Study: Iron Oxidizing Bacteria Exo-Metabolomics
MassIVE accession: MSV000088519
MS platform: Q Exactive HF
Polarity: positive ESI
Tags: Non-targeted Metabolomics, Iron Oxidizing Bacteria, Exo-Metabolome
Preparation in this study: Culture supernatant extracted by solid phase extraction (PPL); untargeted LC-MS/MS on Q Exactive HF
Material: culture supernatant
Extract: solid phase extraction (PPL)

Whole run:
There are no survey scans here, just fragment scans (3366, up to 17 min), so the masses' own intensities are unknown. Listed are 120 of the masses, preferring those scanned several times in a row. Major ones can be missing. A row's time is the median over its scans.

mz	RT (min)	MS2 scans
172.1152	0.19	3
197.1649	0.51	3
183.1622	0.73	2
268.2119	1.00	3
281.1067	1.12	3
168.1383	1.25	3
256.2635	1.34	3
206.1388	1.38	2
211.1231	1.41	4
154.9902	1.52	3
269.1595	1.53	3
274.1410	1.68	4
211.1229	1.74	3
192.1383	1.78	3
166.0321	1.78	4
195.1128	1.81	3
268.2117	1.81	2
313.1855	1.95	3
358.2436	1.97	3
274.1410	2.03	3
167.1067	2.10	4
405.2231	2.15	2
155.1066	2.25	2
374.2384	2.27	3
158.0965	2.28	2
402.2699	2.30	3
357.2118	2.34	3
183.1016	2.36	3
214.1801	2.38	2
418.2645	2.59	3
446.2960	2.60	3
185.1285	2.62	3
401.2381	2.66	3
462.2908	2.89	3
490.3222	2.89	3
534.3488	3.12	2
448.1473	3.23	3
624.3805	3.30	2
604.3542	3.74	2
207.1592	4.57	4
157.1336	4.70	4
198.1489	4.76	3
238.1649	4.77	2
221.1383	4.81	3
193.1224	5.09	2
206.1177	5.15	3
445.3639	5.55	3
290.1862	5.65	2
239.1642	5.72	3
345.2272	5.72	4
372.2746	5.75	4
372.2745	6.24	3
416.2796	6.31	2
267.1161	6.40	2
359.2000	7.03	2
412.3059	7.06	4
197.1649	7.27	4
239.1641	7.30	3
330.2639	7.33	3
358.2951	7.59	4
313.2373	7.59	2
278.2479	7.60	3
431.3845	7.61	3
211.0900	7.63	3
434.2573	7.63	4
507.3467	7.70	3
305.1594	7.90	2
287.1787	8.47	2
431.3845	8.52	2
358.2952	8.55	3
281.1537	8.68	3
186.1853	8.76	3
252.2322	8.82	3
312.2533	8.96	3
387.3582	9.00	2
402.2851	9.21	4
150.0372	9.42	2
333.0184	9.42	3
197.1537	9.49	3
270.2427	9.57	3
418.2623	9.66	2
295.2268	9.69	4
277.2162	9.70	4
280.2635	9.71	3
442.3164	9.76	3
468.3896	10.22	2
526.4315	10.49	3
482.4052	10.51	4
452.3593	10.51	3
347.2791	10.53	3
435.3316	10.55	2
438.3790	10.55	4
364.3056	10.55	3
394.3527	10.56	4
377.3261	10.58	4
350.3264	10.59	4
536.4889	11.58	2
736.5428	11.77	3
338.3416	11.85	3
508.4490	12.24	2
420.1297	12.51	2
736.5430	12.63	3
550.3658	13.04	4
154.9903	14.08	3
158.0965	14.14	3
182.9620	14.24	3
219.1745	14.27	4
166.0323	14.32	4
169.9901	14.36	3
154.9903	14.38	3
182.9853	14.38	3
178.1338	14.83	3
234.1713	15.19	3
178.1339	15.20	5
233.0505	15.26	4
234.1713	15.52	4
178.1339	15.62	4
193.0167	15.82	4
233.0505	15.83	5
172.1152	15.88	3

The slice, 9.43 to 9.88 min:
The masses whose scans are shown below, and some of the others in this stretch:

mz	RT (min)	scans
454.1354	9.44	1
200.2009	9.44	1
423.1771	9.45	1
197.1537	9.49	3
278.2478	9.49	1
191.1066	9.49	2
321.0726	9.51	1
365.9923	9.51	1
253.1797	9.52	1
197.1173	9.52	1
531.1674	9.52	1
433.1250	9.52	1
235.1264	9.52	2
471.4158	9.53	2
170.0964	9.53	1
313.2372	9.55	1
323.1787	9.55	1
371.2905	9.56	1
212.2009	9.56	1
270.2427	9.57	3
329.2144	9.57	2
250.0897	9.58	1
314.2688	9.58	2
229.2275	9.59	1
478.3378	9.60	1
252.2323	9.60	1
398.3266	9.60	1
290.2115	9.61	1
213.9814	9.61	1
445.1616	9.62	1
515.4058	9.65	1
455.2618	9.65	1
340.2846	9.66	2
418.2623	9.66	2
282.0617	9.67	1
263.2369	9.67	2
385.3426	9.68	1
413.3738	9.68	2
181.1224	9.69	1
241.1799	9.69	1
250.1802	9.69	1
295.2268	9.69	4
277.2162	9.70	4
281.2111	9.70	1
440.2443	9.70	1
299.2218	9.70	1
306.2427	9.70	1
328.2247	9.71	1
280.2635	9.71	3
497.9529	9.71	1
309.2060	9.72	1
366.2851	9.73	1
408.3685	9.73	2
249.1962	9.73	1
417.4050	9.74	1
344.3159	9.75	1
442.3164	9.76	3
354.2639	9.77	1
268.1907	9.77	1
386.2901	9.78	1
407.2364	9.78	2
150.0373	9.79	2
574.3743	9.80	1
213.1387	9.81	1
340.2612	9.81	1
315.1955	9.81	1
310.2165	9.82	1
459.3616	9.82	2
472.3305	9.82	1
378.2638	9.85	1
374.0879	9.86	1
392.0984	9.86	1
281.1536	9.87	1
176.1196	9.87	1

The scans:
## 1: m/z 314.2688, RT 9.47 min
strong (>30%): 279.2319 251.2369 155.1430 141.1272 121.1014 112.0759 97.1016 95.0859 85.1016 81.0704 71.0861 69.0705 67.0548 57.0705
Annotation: Composition C18H36NO3+; not identified further. Estimated probability 1.00.
Peaks: 57.0705 C4H9+; 67.0548 C5H7+; 69.0705 C5H9+; 71.0861 C5H11+; 81.0704 C6H9+; 85.1016 C6H13+; 95.0859 C7H11+; 97.1016 C7H13+; 121.1014 C9H13+; 141.1272 C9H17O+; 155.1430 C10H19O+; 251.2369 C17H31O+ loss of CH5NO2; 279.2319 C18H31O2+ loss of H2O + NH3

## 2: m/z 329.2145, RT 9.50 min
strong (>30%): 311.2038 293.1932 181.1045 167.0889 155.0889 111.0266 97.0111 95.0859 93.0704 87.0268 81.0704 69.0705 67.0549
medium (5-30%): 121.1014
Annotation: Ion formula probably C18H33O3S+. Estimated probability 0.64.
Peaks: 67.0549 C5H7+; 69.0705 C5H9+; 81.0704 C6H9+; 87.0268 C4H7S+; 93.0704 C7H9+; 95.0859 C7H11+; 97.0111 C5H5S+; 111.0266 C6H7S+; 121.1014 C9H13+; 155.0889 C9H15S+; 167.0889 C10H15S+; 181.1045 C11H17S+; 293.1932 C18H29OS+ loss of 2 H2O

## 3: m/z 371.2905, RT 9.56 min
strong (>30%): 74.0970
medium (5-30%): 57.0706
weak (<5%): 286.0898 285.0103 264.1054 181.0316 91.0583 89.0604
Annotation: Ranked ion formulas (unconfirmed): C20H39N2O4+, score 0.61. If right, neutral C20H38N2O4, [M+H]+. Assuming C20H39N2O4+: peaks explained: 74.0970 C4H12N+, 57.0706 C4H9+. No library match.

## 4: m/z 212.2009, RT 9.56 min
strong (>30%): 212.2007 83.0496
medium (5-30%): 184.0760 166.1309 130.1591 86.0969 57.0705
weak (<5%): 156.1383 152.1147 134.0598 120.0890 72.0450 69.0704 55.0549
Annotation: Likely formula C13H25NO ([M+H]+, ion C13H26NO+). Estimated probability 0.98.
Peaks: 55.0549 C4H7+; 57.0705 C4H9+; 69.0704 C5H9+; 72.0450 C3H6NO+; 83.0496 C5H7O+; 86.0969 C5H12N+; 130.1591 C8H20N+ loss of C5H6O; 156.1383 C9H18NO+ loss of C4H8; 212.2007 C13H26NO+ precursor

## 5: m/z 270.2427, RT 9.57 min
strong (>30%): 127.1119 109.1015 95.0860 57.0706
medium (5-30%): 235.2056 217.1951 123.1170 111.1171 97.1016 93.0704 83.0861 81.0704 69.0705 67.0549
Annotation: Composition C16H32NO2+; not identified further. Estimated probability 0.99.
Peaks: 57.0706 C4H9+; 67.0549 C5H7+; 69.0705 C5H9+; 81.0704 C6H9+; 83.0861 C6H11+; 93.0704 C7H9+; 95.0860 C7H11+; 97.1016 C7H13+; 109.1015 C8H13+; 111.1171 C8H15+; 123.1170 C9H15+; 127.1119 C8H15O+; 217.1951 C16H25+ loss of 2 H2O + NH3; 235.2056 C16H27O+ loss of H2O + NH3

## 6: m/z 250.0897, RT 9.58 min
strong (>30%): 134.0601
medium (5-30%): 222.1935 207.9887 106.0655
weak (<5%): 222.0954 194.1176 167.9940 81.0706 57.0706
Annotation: Ranked ion formulas (unconfirmed): C13H16NO2S+, score 0.86. If right, neutral C13H15NO2S, [M+H]+. Assuming C13H16NO2S+: fragment formulas: 134.0601 C8H8NO+, 106.0655 C7H8N+. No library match.

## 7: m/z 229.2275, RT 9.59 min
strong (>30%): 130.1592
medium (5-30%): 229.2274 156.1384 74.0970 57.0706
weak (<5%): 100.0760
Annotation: Comes out with scan 4, and the two masses fit one molecule, C13H25NO, as [M+H]+ there and [M+NH4]+ here. So this ion is probably C13H29N2O+.
Peaks: 57.0706 C4H9+; 74.0970 C4H12N+; 130.1592 C8H20N+ loss of C5H9NO; 156.1384 C9H18NO+ loss of C4H11N; 229.2274 C13H29N2O+ precursor
Candidates for C13H28N2O [M+H]+, with the chance of each: 1,1,3-tributylurea, CCCCNC(=O)N(CCCC)CCCC 28%; something else 72%

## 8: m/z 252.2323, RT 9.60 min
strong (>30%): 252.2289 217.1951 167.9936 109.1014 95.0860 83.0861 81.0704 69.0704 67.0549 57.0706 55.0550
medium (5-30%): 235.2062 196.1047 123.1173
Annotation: Composition C16H30NO+; not identified further. Estimated probability 1.00.
Peaks: 55.0550 C4H7+; 57.0706 C4H9+; 67.0549 C5H7+; 69.0704 C5H9+; 81.0704 C6H9+; 83.0861 C6H11+; 95.0860 C7H11+; 109.1014 C8H13+; 123.1173 C9H15+; 217.1951 C16H25+ loss of H2O + NH3; 235.2062 C16H27O+ loss of NH3

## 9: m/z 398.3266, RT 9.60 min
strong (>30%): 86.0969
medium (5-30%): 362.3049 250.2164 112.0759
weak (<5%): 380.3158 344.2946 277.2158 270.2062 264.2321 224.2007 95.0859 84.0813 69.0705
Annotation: Composition C23H44NO4+; not identified further. Estimated probability 1.00.
Peaks: 84.0813 C5H10N+; 86.0969 C5H12N+; 112.0759 C6H10NO+; 250.2164 C16H28NO+

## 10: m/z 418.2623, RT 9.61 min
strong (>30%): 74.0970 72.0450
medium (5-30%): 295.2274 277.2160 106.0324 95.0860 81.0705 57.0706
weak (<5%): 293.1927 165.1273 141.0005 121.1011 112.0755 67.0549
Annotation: Likely formula C21H39NO5S ([M+H]+, ion C21H40NO5S+). Estimated probability 0.82.
Peaks: 57.0706 C4H9+; 72.0450 C3H6NO+; 74.0970 C4H12N+; 81.0705 C6H9+; 95.0860 C7H11+; 106.0324 C3H8NOS+; 112.0755 C6H10NO+; 141.0005 C6H5O2S+; 165.1273 C11H17O+; 277.2160 C18H29O2+; 295.2274 C18H31O3+

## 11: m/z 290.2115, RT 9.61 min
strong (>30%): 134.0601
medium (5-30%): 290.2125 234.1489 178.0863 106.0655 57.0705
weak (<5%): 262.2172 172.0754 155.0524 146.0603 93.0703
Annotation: Composition C18H28NO2+; not identified further. Estimated probability 0.93.
Peaks: 57.0705 C4H9+; 106.0655 C7H8N+; 134.0601 C8H8NO+; 178.0863 C10H12NO2+; 234.1489 C14H20NO2+ loss of C4H8; 290.2125 C18H28NO2+ precursor

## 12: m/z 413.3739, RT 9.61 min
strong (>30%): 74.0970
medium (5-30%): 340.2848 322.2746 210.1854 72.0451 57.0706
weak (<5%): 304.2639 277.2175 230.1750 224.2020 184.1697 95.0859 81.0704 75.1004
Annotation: Ion formula probably C24H49N2O3+. Another ion of the same compound would help confirm this. Estimated probability 0.61.
Peaks: 57.0706 C4H9+; 72.0451 C3H6NO+; 74.0970 C4H12N+; 184.1697 C11H22NO+; 210.1854 C13H24NO+; 340.2848 C20H38NO3+ loss of C4H11N

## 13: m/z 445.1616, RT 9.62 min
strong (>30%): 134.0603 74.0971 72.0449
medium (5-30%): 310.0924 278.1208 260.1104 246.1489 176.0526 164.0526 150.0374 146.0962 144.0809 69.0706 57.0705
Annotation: Fragments with one fitting formula: 144.0809 C10H10N+, 74.0971 C4H12N+, 72.0449 C3H6NO+, 57.0705 C4H9+. Formula: undetermined. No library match.

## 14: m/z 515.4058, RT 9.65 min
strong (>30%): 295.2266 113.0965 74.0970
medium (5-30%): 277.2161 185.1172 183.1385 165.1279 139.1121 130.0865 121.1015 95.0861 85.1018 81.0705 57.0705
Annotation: Fragments with one fitting formula: 165.1279 C11H17O+, 139.1121 C9H15O+, 130.0865 C6H12NO2+, 121.1015 C9H13+, 113.0965 C7H13O+, 95.0861 C7H11+, 85.1018 C6H13+, 81.0705 C6H9+, 74.0970 C4H12N+. Formula: undetermined. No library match.

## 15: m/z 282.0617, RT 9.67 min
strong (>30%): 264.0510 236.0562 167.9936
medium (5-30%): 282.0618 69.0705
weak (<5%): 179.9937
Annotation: Likely formula C13H15NO2S2 ([M+H]+, ion C13H16NO2S2+). Estimated probability 0.99. Likely class: Benzothiazoles.
Peaks: 69.0705 C5H9+; 167.9936 C7H6NS2+; 179.9937 C8H6NS2+; 236.0562 C12H14NS2+ loss of CH2O2; 264.0510 C13H14NOS2+ loss of H2O; 282.0618 C13H16NO2S2+ precursor

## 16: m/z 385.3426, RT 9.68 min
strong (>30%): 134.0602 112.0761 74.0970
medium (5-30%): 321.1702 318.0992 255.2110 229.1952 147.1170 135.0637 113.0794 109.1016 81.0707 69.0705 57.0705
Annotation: Composition C22H45N2O3+; not identified further. Another ion of the same compound would help confirm this. Estimated probability 0.92.
Peaks: 57.0705 C4H9+; 69.0705 C5H9+; 74.0970 C4H12N+; 81.0707 C6H9+; 109.1016 C8H13+; 112.0761 C6H10NO+; 134.0602 C8H8NO+; 147.1170 C11H15+

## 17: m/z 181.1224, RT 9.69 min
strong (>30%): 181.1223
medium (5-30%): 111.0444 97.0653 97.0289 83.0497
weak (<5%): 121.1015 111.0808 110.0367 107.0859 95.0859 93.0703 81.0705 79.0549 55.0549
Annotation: Likely formula C11H16O2 ([M+H]+, ion C11H17O2+). Estimated probability 0.97.
Peaks: 55.0549 C4H7+; 79.0549 C6H7+; 81.0705 C6H9+; 83.0497 C5H7O+ loss of C6H10O; 93.0703 C7H9+ loss of C4H8O2; 95.0859 C7H11+ loss of C4H6O2; 97.0289 C5H5O2+ loss of C6H12; 97.0653 C6H9O+ loss of C5H8O; 107.0859 C8H11+ loss of C3H6O2; 110.0367 C6H6O2+•; 111.0444 C6H7O2+ loss of C5H10; 111.0808 C7H11O+ loss of C4H6O; 121.1015 C9H13+ loss of C2H4O2; 181.1223 C11H17O2+ precursor

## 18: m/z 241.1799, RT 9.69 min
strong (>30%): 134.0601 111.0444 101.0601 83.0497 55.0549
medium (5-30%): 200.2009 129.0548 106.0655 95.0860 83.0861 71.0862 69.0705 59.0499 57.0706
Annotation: Composition C14H25O3+; not identified further. Estimated probability 1.00.
Peaks: 55.0549 C4H7+; 57.0706 C4H9+; 59.0499 C3H7O+; 69.0705 C5H9+; 71.0862 C5H11+; 83.0497 C5H7O+; 83.0861 C6H11+; 95.0860 C7H11+; 101.0601 C5H9O2+; 111.0444 C6H7O2+; 129.0548 C6H9O3+

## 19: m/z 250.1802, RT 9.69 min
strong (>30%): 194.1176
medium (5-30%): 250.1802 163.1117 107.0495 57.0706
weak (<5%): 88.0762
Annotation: Composition C15H24NO2+; not identified further. Estimated probability 1.00. Likely class: Benzene and substituted derivatives.
Peaks: 57.0706 C4H9+; 107.0495 C7H7O+; 163.1117 C11H15O+ loss of C4H9NO; 194.1176 C11H16NO2+ loss of C4H8; 250.1802 C15H24NO2+ precursor

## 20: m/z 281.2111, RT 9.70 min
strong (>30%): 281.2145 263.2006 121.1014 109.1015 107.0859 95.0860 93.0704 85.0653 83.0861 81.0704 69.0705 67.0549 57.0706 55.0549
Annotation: Composition C17H29O3+; not identified further. Estimated probability 0.99.
Peaks: 55.0549 C4H7+; 57.0706 C4H9+; 67.0549 C5H7+; 69.0705 C5H9+; 81.0704 C6H9+; 83.0861 C6H11+; 85.0653 C5H9O+; 93.0704 C7H9+; 95.0860 C7H11+; 107.0859 C8H11+; 109.1015 C8H13+; 121.1014 C9H13+; 263.2006 C17H27O2+ loss of H2O; 281.2145 C17H29O3+ precursor

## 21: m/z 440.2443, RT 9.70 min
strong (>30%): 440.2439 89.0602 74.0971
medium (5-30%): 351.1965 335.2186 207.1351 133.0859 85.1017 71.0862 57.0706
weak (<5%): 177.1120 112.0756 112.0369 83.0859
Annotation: Comes out with scan 10, and the two masses fit one molecule, C21H39NO5S, as [M+H]+ there and [M+Na]+ here. So this ion is probably C21H39NNaO5S+.
Peaks: 57.0706 C4H9+; 71.0862 C5H11+; 74.0971 C4H12N+; 83.0859 C6H11+; 85.1017 C6H13+; 112.0369 C3H7NNaO2+; 112.0756 C6H10NO+; 207.1351 C11H20NaO2+; 351.1965 C18H32NaO3S+ loss of C3H7NO2; 440.2439 C21H39NNaO5S+ precursor

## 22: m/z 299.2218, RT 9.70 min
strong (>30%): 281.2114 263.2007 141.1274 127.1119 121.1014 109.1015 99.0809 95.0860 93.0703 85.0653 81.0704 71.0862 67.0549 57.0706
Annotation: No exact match. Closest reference: 8-hydroxy-8-(3-octyloxiran-2-yl)octanoic acid, CCCCCCCCC1OC1C(O)CCCCCCC(=O)O ([M+H-H2O]+ 297.2424), shifted by +1.9793 (+O -CH2). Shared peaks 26, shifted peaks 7. That gives C17H31O4+. The scaffold is a hypothesis.
Peaks: 57.0706 C4H9+; 67.0549 C5H7+; 71.0862 C5H11+; 81.0704 C6H9+; 85.0653 C5H9O+; 93.0703 C7H9+; 95.0860 C7H11+; 99.0809 C6H11O+; 109.1015 C8H13+; 121.1014 C9H13+; 141.1274 C9H17O+; 263.2007 C17H27O2+ loss of 2 H2O; 281.2114 C17H29O3+ loss of H2O

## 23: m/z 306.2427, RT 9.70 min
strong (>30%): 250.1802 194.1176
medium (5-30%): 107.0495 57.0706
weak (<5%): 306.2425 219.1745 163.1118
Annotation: Composition C19H32NO2+; not identified further. Estimated probability 1.00. Likely class: Benzene and substituted derivatives.
Peaks: 57.0706 C4H9+; 107.0495 C7H7O+; 163.1118 C11H15O+; 194.1176 C11H16NO2+; 250.1802 C15H24NO2+ loss of C4H8; 306.2425 C19H32NO2+ precursor

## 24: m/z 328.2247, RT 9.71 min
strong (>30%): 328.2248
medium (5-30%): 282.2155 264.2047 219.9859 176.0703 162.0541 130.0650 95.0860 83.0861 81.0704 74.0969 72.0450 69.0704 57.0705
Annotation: [M+Na]+ of C19H31NO2; best candidate, uncertain: CN(C)C(=O)CCc1cc(C(C)(C)C)c(O)c(C(C)(C)C)c1. Estimated probability 0.51. Likely class: Benzene and substituted derivatives. Another ion of the same compound would help confirm this.
Peaks: 57.0705 C4H9+; 69.0704 C5H9+; 72.0450 C3H6NO+; 74.0969 C4H12N+; 81.0704 C6H9+; 83.0861 C6H11+; 95.0860 C7H11+; 130.0650 C9H8N+; 328.2248 C19H31NNaO2+ precursor

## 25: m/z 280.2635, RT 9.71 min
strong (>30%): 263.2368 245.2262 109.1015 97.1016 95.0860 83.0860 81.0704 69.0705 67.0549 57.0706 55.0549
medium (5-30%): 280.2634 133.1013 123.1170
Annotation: Composition C18H34NO+; not identified further. Estimated probability 1.00. Likely class: Fatty Acyls.
Peaks: 55.0549 C4H7+; 57.0706 C4H9+; 67.0549 C5H7+; 69.0705 C5H9+; 81.0704 C6H9+; 83.0860 C6H11+; 95.0860 C7H11+; 97.1016 C7H13+; 109.1015 C8H13+; 123.1170 C9H15+; 133.1013 C10H13+; 245.2262 C18H29+ loss of H2O + NH3; 263.2368 C18H31O+ loss of NH3; 280.2634 C18H34NO+ precursor

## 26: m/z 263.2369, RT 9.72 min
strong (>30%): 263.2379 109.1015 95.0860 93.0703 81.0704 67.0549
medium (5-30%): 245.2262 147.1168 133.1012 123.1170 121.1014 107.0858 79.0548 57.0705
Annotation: Composition C18H31O+; not identified further. Estimated probability 1.00. Likely class: Fatty Acyls.
Peaks: 57.0705 C4H9+; 67.0549 C5H7+; 79.0548 C6H7+; 81.0704 C6H9+; 93.0703 C7H9+; 95.0860 C7H11+; 107.0858 C8H11+; 109.1015 C8H13+; 121.1014 C9H13+; 123.1170 C9H15+; 133.1012 C10H13+; 147.1168 C11H15+; 245.2262 C18H29+ loss of H2O; 263.2379 C18H31O+ precursor

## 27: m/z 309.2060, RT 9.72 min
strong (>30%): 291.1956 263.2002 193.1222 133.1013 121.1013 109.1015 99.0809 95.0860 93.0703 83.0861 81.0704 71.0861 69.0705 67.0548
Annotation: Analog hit: FA 18:3;O | [M+H]+ | delta +13.9793 | +O -H2. (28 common, 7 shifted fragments) Formula C18H28O4, [M+H]+. Likely change: CH2 oxidized to a carbonyl. Treat the relationship as a lead only.
Peaks: 67.0548 C5H7+; 69.0705 C5H9+; 71.0861 C5H11+; 81.0704 C6H9+; 83.0861 C6H11+; 93.0703 C7H9+; 95.0860 C7H11+; 99.0809 C6H11O+; 109.1015 C8H13+; 121.1013 C9H13+; 133.1013 C10H13+; 193.1222 C12H17O2+; 291.1956 C18H27O3+ loss of H2O

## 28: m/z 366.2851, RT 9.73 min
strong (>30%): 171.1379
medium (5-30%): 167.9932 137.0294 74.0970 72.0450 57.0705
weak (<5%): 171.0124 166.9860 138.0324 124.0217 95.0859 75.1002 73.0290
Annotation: Ion formula probably C18H40NO6+. Estimated probability 0.84.
Peaks: 57.0705 C4H9+; 72.0450 C3H6NO+; 74.0970 C4H12N+; 171.1379 C10H19O2+

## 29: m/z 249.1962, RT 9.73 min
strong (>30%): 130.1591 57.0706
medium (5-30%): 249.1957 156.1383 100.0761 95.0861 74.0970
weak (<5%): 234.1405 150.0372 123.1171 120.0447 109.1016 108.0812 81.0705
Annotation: Likely formula C15H24N2O ([M+H]+, ion C15H25N2O+). Estimated probability 0.96. Likely class: Benzene and substituted derivatives.
Peaks: 57.0706 C4H9+; 74.0970 C4H12N+; 81.0705 C6H9+; 95.0861 C7H11+; 100.0761 C5H10NO+; 130.1591 C8H20N+; 156.1383 C9H18NO+ loss of C6H7N; 249.1957 C15H25N2O+ precursor
Candidates for C15H24N2O [M+H]+, with the chance of each: 1,1-dibutyl-3-phenylurea, CCCCN(CCCC)C(=O)Nc1ccccc1 50%; CC(C)CN(CC(C)C)C(=O)Nc1ccccc1 20%; something else 30%

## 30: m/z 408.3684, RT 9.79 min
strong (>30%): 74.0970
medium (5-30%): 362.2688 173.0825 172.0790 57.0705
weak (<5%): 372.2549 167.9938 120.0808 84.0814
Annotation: Ion formula probably C22H50NO5+. This spectrum alone may not be enough to confirm it. Estimated probability 0.76.
Peaks: 57.0705 C4H9+

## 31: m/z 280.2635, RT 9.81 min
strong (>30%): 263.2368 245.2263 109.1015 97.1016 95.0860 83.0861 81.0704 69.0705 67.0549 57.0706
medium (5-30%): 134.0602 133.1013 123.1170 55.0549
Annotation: Composition C18H34NO+; not identified further. Estimated probability 1.00. Likely class: Fatty Acyls.
Peaks: 55.0549 C4H7+; 57.0706 C4H9+; 67.0549 C5H7+; 69.0705 C5H9+; 81.0704 C6H9+; 83.0861 C6H11+; 95.0860 C7H11+; 97.1016 C7H13+; 109.1015 C8H13+; 123.1170 C9H15+; 133.1013 C10H13+; 245.2263 C18H29+ loss of H2O + NH3; 263.2368 C18H31O+ loss of NH3

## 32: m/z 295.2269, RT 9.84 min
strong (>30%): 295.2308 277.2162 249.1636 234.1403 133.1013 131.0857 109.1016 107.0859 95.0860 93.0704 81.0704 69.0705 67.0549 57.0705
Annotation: Losses from the precursor: H2O to 277.2162. Fragments with one fitting formula: 133.1013 C10H13+, 109.1016 C8H13+, 107.0859 C8H11+, 95.0860 C7H11+, 93.0704 C7H9+, 81.0704 C6H9+, 69.0705 C5H9+, 67.0549 C5H7+. Formula: undetermined. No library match.

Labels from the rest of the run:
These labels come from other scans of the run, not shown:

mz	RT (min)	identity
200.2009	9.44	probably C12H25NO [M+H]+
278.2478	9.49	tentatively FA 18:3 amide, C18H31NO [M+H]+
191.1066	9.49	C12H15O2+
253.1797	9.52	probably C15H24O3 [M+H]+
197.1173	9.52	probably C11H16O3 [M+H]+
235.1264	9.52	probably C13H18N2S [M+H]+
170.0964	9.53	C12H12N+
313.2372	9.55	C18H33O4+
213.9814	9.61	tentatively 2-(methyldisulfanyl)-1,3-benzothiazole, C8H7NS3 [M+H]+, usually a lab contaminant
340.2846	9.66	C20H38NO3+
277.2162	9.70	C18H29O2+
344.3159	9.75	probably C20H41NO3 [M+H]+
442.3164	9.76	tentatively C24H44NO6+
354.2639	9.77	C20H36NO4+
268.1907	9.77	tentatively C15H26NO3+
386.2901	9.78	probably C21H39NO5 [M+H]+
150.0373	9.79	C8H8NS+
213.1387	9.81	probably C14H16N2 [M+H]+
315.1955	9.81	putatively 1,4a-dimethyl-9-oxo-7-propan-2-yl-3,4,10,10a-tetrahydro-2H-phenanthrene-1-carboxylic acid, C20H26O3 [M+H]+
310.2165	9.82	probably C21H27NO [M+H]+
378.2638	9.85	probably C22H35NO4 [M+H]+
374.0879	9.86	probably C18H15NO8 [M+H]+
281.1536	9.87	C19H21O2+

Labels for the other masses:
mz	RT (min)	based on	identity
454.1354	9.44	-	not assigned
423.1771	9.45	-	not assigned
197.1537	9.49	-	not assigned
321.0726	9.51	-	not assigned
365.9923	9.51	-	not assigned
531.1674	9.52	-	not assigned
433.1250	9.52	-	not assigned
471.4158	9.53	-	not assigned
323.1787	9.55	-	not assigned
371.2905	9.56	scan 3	not assigned
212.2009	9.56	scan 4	probably C13H25NO [M+H]+
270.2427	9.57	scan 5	C16H32NO2+
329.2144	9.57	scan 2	tentatively C18H33O3S+
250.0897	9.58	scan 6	not assigned
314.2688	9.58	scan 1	C18H36NO3+
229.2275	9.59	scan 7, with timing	probably [M+NH4]+ of the molecule that gives 212.2009 (C13H25NO)
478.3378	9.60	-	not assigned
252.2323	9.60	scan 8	C16H30NO+
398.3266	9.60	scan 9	C23H44NO4+
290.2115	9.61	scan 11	C18H28NO2+
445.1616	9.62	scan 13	not assigned
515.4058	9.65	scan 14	not assigned
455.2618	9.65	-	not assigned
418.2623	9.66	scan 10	probably C21H39NO5S [M+H]+
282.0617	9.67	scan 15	probably C13H15NO2S2 [M+H]+
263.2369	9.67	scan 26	C18H31O+
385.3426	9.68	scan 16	probably C22H45N2O3+
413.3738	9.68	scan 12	tentatively C24H49N2O3+
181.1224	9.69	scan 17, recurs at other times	probably C11H16O2 [M+H]+ (perhaps background, or a peak's tail)
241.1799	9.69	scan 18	C14H25O3+
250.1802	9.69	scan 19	C15H24NO2+
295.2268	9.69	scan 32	not assigned
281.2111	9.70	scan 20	C17H29O3+
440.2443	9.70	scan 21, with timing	probably [M+Na]+ of the molecule that gives 418.2623 (C21H39NO5S)
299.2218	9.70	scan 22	C17H31O4+
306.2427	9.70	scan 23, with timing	probably [M+H]+ of the molecule that gives 328.2247 (tentatively CN(C)C(=O)CCc1cc(C(C)(C)C)c(O)c(C(C)(C)C)c1), usually a lab contaminant
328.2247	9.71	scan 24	tentatively CN(C)C(=O)CCc1cc(C(C)(C)C)c(O)c(C(C)(C)C)c1, C19H31NO2 [M+Na]+, usually a lab contaminant
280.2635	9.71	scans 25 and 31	C18H34NO+
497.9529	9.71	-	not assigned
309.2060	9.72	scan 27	probably C18H28O4 [M+H]+
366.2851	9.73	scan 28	tentatively C18H40NO6+
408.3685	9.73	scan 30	tentatively C22H50NO5+
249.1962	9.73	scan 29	probably C15H24N2O [M+H]+
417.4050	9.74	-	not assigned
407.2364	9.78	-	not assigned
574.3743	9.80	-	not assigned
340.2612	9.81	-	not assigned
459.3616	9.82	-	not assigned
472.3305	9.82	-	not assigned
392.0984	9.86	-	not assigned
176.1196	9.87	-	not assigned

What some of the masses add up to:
- At 9.56 min, 2 masses probably come from one molecule, C13H25NO: 212.2009 [M+H]+ and 229.2275 [M+NH4]+.
- At 9.66 min, 2 masses probably come from one molecule, C21H39NO5S: 418.2623 [M+H]+ and 440.2443 [M+Na]+.
- At 9.71 min, 2 masses probably come from one molecule, tentatively CN(C)C(=O)CCc1cc(C(C)(C)C)c(O)c(C(C)(C)C)c1 (C19H31NO2), usually a lab contaminant: 328.2247 [M+Na]+ and 306.2427 [M+H]+.